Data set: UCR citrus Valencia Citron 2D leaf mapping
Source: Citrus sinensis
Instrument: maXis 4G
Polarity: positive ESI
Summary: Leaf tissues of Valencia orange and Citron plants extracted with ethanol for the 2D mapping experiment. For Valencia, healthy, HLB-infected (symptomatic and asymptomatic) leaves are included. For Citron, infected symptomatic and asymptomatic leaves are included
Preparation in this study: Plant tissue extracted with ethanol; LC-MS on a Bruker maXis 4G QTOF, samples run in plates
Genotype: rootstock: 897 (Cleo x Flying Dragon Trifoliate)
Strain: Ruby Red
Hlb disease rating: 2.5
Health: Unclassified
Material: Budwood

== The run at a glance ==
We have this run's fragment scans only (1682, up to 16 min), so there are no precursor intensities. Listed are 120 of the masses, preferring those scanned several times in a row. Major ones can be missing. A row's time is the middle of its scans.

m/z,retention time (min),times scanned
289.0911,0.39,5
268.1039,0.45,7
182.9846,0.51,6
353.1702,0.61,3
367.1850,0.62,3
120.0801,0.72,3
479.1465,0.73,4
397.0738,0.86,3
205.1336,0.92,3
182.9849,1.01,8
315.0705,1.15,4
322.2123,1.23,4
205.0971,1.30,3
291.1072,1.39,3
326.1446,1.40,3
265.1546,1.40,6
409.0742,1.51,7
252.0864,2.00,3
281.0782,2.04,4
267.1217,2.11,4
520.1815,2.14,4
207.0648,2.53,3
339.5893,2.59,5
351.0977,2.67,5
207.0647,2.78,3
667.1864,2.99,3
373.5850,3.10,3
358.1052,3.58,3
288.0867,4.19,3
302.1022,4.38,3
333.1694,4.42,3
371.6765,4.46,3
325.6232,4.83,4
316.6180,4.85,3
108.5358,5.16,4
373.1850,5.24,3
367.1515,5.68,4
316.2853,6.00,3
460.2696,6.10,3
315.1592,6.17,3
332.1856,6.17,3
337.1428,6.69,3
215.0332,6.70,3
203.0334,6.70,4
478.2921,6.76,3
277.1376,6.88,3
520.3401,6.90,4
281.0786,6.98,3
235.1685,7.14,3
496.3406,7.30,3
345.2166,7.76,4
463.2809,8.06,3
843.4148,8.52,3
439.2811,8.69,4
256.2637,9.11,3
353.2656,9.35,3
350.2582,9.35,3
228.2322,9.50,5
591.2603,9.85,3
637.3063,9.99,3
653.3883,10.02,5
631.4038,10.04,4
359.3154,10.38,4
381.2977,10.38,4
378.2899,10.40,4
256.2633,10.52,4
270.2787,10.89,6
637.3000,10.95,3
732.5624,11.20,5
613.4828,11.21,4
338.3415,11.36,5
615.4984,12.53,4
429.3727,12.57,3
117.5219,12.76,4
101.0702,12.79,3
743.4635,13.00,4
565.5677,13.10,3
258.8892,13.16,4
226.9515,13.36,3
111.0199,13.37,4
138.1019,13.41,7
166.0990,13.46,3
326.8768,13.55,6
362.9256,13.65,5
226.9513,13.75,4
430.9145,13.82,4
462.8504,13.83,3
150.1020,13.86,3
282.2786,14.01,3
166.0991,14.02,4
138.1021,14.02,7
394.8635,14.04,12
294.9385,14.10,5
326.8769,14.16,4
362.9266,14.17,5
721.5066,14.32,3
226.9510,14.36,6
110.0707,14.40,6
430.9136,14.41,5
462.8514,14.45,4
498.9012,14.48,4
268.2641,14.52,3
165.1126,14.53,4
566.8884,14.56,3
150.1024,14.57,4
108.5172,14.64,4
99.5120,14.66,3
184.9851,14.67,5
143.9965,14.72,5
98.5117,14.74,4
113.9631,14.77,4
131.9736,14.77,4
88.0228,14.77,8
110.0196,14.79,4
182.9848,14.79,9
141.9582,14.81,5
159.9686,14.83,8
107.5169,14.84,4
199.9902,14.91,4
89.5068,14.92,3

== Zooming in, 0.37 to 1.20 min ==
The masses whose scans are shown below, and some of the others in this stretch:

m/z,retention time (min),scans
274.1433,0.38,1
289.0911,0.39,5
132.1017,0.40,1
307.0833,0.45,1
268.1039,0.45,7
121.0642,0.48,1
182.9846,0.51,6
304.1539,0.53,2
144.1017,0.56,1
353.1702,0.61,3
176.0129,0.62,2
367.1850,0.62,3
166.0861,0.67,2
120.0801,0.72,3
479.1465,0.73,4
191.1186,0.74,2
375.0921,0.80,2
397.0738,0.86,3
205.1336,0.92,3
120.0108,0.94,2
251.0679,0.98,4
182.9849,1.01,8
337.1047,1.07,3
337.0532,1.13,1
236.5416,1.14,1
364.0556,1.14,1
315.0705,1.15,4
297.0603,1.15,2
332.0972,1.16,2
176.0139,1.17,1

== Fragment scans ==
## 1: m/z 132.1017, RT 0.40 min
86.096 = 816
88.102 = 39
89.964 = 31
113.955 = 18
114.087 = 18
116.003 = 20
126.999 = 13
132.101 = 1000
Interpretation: C6H14NO2+; most likely C6H13NO2 as [M+H]+. No structure assigned. Class: Carboxylic acids and derivatives.
Assigned peaks: m/z 86.096 C5H12N+ (loss of CH2O2) | m/z 132.101 precursor
Candidates for C6H13NO2 [M+H]+, with the chance of each: Leucine, CC(C)CC(N)C(=O)O 18% | Isoleucine, CCC(C)C(N)C(=O)O 5% | other 77%

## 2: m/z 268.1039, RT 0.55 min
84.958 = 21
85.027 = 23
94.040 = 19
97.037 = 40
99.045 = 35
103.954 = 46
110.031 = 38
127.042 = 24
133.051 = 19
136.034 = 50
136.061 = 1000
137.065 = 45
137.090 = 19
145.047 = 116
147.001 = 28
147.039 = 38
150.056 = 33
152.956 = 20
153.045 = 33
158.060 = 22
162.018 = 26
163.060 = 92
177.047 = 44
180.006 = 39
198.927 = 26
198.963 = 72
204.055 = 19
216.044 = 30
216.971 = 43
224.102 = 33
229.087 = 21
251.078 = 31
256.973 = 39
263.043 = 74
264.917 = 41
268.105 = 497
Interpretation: C10H14N5O4+; most likely C10H13N5O4 as [M+H]+. No structure assigned. Class: Purine nucleosides.
Assigned peaks: m/z 163.060 C7H7N4O+ | m/z 268.105 precursor
Candidates for C10H13N5O4 [M+H]+, with the chance of each: Adenosine, Nc1ncnc2c1ncn2C1OC(CO)C(O)C1O 10% | other 90%

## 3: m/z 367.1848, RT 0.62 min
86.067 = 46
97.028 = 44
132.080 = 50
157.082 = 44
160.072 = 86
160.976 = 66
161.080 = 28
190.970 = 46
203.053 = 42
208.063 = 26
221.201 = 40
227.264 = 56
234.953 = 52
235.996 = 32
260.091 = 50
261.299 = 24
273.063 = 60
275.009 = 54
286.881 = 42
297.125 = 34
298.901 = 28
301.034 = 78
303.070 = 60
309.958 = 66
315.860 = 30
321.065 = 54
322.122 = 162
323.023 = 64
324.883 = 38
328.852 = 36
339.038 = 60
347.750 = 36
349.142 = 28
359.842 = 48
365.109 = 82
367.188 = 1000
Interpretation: Composition C18H27N2O6+; not identified further. This scan alone may not settle the call.

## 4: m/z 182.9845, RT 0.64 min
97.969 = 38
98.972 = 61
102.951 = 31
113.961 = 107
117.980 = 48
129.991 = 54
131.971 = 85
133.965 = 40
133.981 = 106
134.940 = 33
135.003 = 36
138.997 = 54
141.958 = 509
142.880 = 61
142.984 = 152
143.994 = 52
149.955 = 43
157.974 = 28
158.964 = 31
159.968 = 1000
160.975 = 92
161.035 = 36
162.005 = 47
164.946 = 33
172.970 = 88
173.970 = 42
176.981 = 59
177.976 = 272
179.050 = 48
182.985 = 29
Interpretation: Likely inorganic or metal-containing ion.

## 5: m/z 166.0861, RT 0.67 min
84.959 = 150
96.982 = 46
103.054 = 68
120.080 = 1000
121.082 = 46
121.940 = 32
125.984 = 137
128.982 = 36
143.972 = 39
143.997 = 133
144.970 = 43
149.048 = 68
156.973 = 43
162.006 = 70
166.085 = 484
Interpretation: Phenylalanine, NC(Cc1ccccc1)C(=O)O; C9H11NO2, [M+H]+. No standard was run. Class: Carboxylic acids and derivatives. This scan alone may not settle the call.
Assigned peaks: m/z 103.054 C8H7+ (loss of CH5NO2) | m/z 120.080 C8H10N+ phenylalanine immonium | m/z 166.085 precursor
Candidates for C9H11NO2 [M+H]+, with the chance of each: Phenylalanine, NC(Cc1ccccc1)C(=O)O 91% | other 9%

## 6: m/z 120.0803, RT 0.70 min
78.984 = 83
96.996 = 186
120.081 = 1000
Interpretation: Best ion formula, uncertain: C8H10N+.

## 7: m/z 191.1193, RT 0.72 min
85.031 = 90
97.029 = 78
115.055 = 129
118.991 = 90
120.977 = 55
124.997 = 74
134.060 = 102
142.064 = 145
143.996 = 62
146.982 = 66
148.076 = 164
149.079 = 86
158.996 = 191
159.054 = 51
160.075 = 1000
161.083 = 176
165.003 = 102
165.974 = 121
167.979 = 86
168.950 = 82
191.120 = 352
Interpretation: C11H15N2O+; most likely C11H14N2O as [M+H]+. No structure assigned. Class: Indoles and derivatives.
Assigned peaks: m/z 115.055 C9H7+ (loss of C2H8N2O) | m/z 134.060 C8H8NO+ (loss of C3H7N) | m/z 142.064 C10H8N+ | m/z 148.076 C9H10NO+ (loss of C2H5N) | m/z 160.075 C10H10NO+ (loss of CH5N)

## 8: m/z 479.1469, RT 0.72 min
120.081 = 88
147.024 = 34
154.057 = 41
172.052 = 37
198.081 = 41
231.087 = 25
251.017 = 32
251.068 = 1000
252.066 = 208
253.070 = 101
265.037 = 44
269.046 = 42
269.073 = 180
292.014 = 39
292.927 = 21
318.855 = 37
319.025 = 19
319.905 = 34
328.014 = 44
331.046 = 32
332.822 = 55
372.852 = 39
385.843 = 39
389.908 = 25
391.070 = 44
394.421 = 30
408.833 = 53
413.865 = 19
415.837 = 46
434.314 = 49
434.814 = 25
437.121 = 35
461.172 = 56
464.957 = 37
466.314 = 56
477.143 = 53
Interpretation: Composition C28H24NaO6+; not identified further. This scan alone may not settle the call.
Assigned peaks: m/z 269.046 C15H9O5+

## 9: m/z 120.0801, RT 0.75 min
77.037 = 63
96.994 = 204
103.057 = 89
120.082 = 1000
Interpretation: Best ion formula, uncertain: C8H10N+.

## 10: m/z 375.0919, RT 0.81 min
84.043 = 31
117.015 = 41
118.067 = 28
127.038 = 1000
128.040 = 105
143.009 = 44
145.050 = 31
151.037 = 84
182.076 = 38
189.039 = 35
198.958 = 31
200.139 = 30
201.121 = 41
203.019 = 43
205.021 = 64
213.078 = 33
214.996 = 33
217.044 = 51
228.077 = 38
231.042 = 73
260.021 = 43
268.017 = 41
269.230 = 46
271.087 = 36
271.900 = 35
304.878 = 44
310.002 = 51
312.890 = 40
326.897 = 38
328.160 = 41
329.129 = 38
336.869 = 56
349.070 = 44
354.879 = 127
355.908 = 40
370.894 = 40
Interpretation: Best ion formula, uncertain: C15H19O11+. This scan alone may not settle the call.
Assigned peaks: m/z 127.038 C6H7O3+ | m/z 151.037 C8H7O3+ | m/z 203.019 C7H7O7+

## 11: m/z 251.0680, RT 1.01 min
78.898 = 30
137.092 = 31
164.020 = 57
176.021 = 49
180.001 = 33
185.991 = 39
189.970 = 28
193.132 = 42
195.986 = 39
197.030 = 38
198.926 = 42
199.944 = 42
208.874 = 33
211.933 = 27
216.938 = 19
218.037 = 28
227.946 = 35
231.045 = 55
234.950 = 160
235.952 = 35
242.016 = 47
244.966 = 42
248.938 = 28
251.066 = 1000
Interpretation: Composition C14H12NaO3+; not identified further. Another ion of the same compound would help confirm this.

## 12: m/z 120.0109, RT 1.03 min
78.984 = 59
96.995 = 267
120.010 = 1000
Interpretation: Best ion formula, uncertain: C3H6NO2S+. This scan alone may not settle the call.

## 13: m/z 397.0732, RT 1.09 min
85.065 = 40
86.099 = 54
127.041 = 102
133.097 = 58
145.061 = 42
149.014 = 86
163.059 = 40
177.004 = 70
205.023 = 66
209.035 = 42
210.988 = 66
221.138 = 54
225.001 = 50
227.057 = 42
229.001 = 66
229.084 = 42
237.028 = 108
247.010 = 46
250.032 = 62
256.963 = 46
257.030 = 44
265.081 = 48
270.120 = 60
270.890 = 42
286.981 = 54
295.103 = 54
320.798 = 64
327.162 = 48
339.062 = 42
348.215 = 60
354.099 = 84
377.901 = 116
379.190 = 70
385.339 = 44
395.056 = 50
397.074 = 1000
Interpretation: Best ion formula, uncertain: C15H18NaO11+. This scan alone may not settle the call.

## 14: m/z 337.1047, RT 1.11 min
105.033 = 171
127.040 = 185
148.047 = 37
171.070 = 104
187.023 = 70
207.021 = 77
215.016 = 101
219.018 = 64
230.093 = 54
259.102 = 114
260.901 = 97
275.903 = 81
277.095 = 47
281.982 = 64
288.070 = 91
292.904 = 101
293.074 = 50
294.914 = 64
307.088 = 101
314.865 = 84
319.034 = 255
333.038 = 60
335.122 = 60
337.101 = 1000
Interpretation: Composition C18H18NaO5+; not identified further. Another ion of the same compound would help confirm this.

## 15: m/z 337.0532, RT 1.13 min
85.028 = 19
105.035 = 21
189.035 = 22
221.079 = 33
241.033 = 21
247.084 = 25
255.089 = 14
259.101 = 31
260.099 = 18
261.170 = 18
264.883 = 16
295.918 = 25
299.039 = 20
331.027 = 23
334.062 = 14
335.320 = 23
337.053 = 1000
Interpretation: Composition C13H14NaO9+; not identified further. Another ion of the same compound would help confirm this.

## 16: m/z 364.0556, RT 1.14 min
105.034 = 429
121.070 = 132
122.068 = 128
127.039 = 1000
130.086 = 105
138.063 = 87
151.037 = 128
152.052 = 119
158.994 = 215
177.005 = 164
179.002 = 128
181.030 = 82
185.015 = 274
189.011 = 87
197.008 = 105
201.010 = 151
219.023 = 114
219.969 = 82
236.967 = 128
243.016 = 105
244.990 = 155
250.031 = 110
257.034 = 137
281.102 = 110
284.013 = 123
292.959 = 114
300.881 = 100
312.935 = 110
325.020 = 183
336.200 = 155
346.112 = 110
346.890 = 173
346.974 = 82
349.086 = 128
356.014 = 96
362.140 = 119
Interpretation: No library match. Ranked ion formulas (unconfirmed): C16H12F2N3O3S+, score 0.83.

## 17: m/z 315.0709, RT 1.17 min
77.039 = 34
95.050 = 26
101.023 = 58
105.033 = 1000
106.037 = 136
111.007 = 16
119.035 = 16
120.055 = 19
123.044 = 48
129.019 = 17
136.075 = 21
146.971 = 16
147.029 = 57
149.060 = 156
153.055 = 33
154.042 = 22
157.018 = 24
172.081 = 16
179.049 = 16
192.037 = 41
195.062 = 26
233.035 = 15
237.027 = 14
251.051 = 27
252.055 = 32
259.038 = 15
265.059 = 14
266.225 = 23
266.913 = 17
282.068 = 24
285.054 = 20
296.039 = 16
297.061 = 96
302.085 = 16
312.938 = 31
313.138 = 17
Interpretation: Tentatively 2-benzoyloxy-3,4,5-trihydroxyhexanedioic acid, O=C(OC(C(=O)O)C(O)C(O)C(O)C(=O)O)c1ccccc1 (C13H14O9, [M+H]+).
Assigned peaks: m/z 101.023 C4H5O3+ | m/z 105.033 C7H5O+ | m/z 123.044 C7H7O2+ | m/z 147.029 C5H7O5+ | m/z 149.060 C9H9O2+ | m/z 297.061 C13H13O8+ (loss of H2O)
Candidates for C13H14O9 [M+H]+, with the chance of each: 2-benzoyloxy-3,4,5-trihydroxyhexanedioic acid, O=C(OC(C(=O)O)C(O)C(O)C(O)C(=O)O)c1ccccc1 62% | other 38%

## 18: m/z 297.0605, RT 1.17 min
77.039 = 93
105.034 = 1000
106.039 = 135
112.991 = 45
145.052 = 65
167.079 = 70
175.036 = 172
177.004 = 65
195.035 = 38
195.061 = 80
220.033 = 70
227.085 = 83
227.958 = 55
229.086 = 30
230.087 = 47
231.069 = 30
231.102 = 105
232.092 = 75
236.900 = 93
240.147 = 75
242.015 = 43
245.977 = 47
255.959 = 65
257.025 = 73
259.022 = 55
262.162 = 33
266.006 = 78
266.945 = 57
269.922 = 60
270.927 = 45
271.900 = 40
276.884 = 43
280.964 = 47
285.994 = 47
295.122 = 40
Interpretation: Elutes with scan 17, and the two masses fit one molecule, C13H14O9, as [M+H]+ there and [M+H-H2O]+ here. So this ion is probably C13H13O8+.
Assigned peaks: m/z 77.039 C6H5+ | m/z 105.034 C7H5O+ | m/z 177.004 C5H5O7+
Candidates for C13H12O8 [M+H]+, with the chance of each: 2-(2-benzoyloxy-2-oxoethyl)-2-hydroxybutanedioic acid, O=C(O)CC(O)(CC(=O)OC(=O)c1ccccc1)C(=O)O 8% | 2-benzoyloxypropane-1,2,3-tricarboxylic acid, O=C(O)CC(CC(=O)O)(OC(=O)c1ccccc1)C(=O)O 5% | other 87%

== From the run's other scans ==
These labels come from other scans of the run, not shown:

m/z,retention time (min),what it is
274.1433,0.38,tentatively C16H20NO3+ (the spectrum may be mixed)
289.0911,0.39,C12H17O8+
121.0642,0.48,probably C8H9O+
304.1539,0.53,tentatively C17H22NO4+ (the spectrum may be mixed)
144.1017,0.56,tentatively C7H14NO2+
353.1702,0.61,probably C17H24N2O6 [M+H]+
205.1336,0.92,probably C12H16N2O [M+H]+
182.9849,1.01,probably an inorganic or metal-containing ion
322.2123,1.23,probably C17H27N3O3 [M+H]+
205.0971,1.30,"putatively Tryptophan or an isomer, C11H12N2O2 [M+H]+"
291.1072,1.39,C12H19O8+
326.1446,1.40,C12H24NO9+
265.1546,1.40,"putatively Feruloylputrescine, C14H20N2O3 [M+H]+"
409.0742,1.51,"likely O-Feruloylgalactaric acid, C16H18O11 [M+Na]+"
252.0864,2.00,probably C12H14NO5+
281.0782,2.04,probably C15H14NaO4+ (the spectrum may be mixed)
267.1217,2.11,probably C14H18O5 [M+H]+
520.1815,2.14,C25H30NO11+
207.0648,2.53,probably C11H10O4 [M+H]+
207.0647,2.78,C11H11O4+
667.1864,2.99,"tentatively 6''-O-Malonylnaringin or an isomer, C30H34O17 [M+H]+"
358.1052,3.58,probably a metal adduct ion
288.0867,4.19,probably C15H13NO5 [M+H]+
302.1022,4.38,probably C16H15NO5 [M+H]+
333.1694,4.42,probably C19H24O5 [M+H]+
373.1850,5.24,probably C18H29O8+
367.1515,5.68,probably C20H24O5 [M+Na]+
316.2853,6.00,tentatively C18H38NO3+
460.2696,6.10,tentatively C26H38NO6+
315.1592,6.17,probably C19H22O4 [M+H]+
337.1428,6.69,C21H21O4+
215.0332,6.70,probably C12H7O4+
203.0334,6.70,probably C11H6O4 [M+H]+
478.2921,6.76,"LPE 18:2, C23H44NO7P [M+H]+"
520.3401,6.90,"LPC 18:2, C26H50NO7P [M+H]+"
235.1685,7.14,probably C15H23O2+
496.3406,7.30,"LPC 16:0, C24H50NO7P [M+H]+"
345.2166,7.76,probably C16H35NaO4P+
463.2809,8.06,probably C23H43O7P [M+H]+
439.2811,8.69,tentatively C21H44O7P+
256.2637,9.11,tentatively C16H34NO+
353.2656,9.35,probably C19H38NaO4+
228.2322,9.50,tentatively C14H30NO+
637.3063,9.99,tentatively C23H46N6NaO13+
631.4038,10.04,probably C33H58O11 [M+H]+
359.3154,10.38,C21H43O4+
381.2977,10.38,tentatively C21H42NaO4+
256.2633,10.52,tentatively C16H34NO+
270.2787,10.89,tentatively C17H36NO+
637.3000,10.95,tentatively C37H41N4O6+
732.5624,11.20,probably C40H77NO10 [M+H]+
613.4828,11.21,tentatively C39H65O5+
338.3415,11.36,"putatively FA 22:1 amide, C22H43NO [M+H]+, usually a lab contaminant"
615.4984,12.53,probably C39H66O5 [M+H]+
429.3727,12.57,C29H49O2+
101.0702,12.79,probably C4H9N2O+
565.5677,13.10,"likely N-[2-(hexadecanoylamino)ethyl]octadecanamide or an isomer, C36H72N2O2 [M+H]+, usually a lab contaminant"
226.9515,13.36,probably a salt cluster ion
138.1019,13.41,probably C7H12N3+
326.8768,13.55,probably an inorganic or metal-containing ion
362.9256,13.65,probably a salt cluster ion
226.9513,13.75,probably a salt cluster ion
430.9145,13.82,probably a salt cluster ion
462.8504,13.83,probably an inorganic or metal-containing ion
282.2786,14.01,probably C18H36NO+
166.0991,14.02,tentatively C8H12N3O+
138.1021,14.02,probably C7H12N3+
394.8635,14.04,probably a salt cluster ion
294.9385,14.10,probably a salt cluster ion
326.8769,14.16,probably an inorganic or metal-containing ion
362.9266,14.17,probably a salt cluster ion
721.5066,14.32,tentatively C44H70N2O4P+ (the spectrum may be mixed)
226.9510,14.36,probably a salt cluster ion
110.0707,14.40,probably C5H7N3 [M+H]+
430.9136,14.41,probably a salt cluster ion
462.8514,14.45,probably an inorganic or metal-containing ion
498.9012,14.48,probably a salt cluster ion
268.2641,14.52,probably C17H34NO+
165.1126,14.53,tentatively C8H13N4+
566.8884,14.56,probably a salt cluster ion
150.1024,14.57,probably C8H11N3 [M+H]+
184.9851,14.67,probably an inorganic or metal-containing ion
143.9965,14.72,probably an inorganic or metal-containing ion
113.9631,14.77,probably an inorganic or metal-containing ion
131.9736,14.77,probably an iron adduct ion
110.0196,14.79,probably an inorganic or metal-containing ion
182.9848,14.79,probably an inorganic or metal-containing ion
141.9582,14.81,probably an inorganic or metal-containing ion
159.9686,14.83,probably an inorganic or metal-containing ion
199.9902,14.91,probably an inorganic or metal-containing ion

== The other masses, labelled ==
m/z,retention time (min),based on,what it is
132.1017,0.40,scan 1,probably C6H13NO2 [M+H]+
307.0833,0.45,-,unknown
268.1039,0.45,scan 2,probably C10H13N5O4 [M+H]+
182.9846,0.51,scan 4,probably an inorganic or metal-containing ion
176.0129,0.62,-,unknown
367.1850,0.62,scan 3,probably C18H27N2O6+
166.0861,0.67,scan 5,"likely Phenylalanine, C9H11NO2 [M+H]+"
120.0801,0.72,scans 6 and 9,tentatively C8H10N+
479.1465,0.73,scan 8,probably C28H24NaO6+
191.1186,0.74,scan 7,probably C11H14N2O [M+H]+
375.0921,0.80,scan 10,tentatively C15H19O11+
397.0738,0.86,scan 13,tentatively C15H18NaO11+
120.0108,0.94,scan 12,tentatively C3H6NO2S+
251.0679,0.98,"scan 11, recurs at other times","probably C14H12NaO3+ (perhaps background, or a peak's tail)"
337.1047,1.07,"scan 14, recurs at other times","probably C18H18NaO5+ (perhaps background, or a peak's tail)"
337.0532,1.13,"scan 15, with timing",probably [M+Na]+ of the molecule that gives 315.0705 (C13H14O9)
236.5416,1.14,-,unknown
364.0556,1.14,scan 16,unknown
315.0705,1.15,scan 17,"tentatively 2-benzoyloxy-3,4,5-trihydroxyhexanedioic acid, C13H14O9 [M+H]+"
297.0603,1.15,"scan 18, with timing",probably [M+H-H2O]+ of the molecule that gives 315.0705 (C13H14O9)
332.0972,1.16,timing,probably [M+NH4]+ of the molecule that gives 315.0705 (C13H14O9)
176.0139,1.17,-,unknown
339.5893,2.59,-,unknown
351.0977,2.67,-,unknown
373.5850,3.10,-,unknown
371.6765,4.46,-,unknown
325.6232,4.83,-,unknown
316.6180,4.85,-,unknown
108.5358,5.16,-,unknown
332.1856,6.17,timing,probably [M+NH4]+ of the molecule that gives 315.1592 (C19H22O4)
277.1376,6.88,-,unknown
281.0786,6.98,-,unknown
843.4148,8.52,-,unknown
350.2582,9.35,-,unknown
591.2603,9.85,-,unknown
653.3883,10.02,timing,probably [M+Na]+ of the molecule that gives 631.4038 (C33H58O11)
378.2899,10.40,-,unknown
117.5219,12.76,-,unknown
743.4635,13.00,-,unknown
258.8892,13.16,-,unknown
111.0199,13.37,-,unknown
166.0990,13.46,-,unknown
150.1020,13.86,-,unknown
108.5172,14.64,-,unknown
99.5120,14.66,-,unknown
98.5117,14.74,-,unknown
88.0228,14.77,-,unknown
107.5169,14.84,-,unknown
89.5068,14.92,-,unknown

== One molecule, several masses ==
- At 1.15 min, 4 masses probably come from one molecule, tentatively 2-benzoyloxy-3,4,5-trihydroxyhexanedioic acid (C13H14O9): 315.0705 [M+H]+, 337.0532 [M+Na]+, 332.0972 [M+NH4]+ and 297.0603 [M+H-H2O]+.
- At 6.17 min, 2 masses probably come from one molecule, C19H22O4: 315.1592 [M+H]+ and 332.1856 [M+NH4]+.
- At 10.04 min, 2 masses probably come from one molecule, C33H58O11: 631.4038 [M+H]+ and 653.3883 [M+Na]+.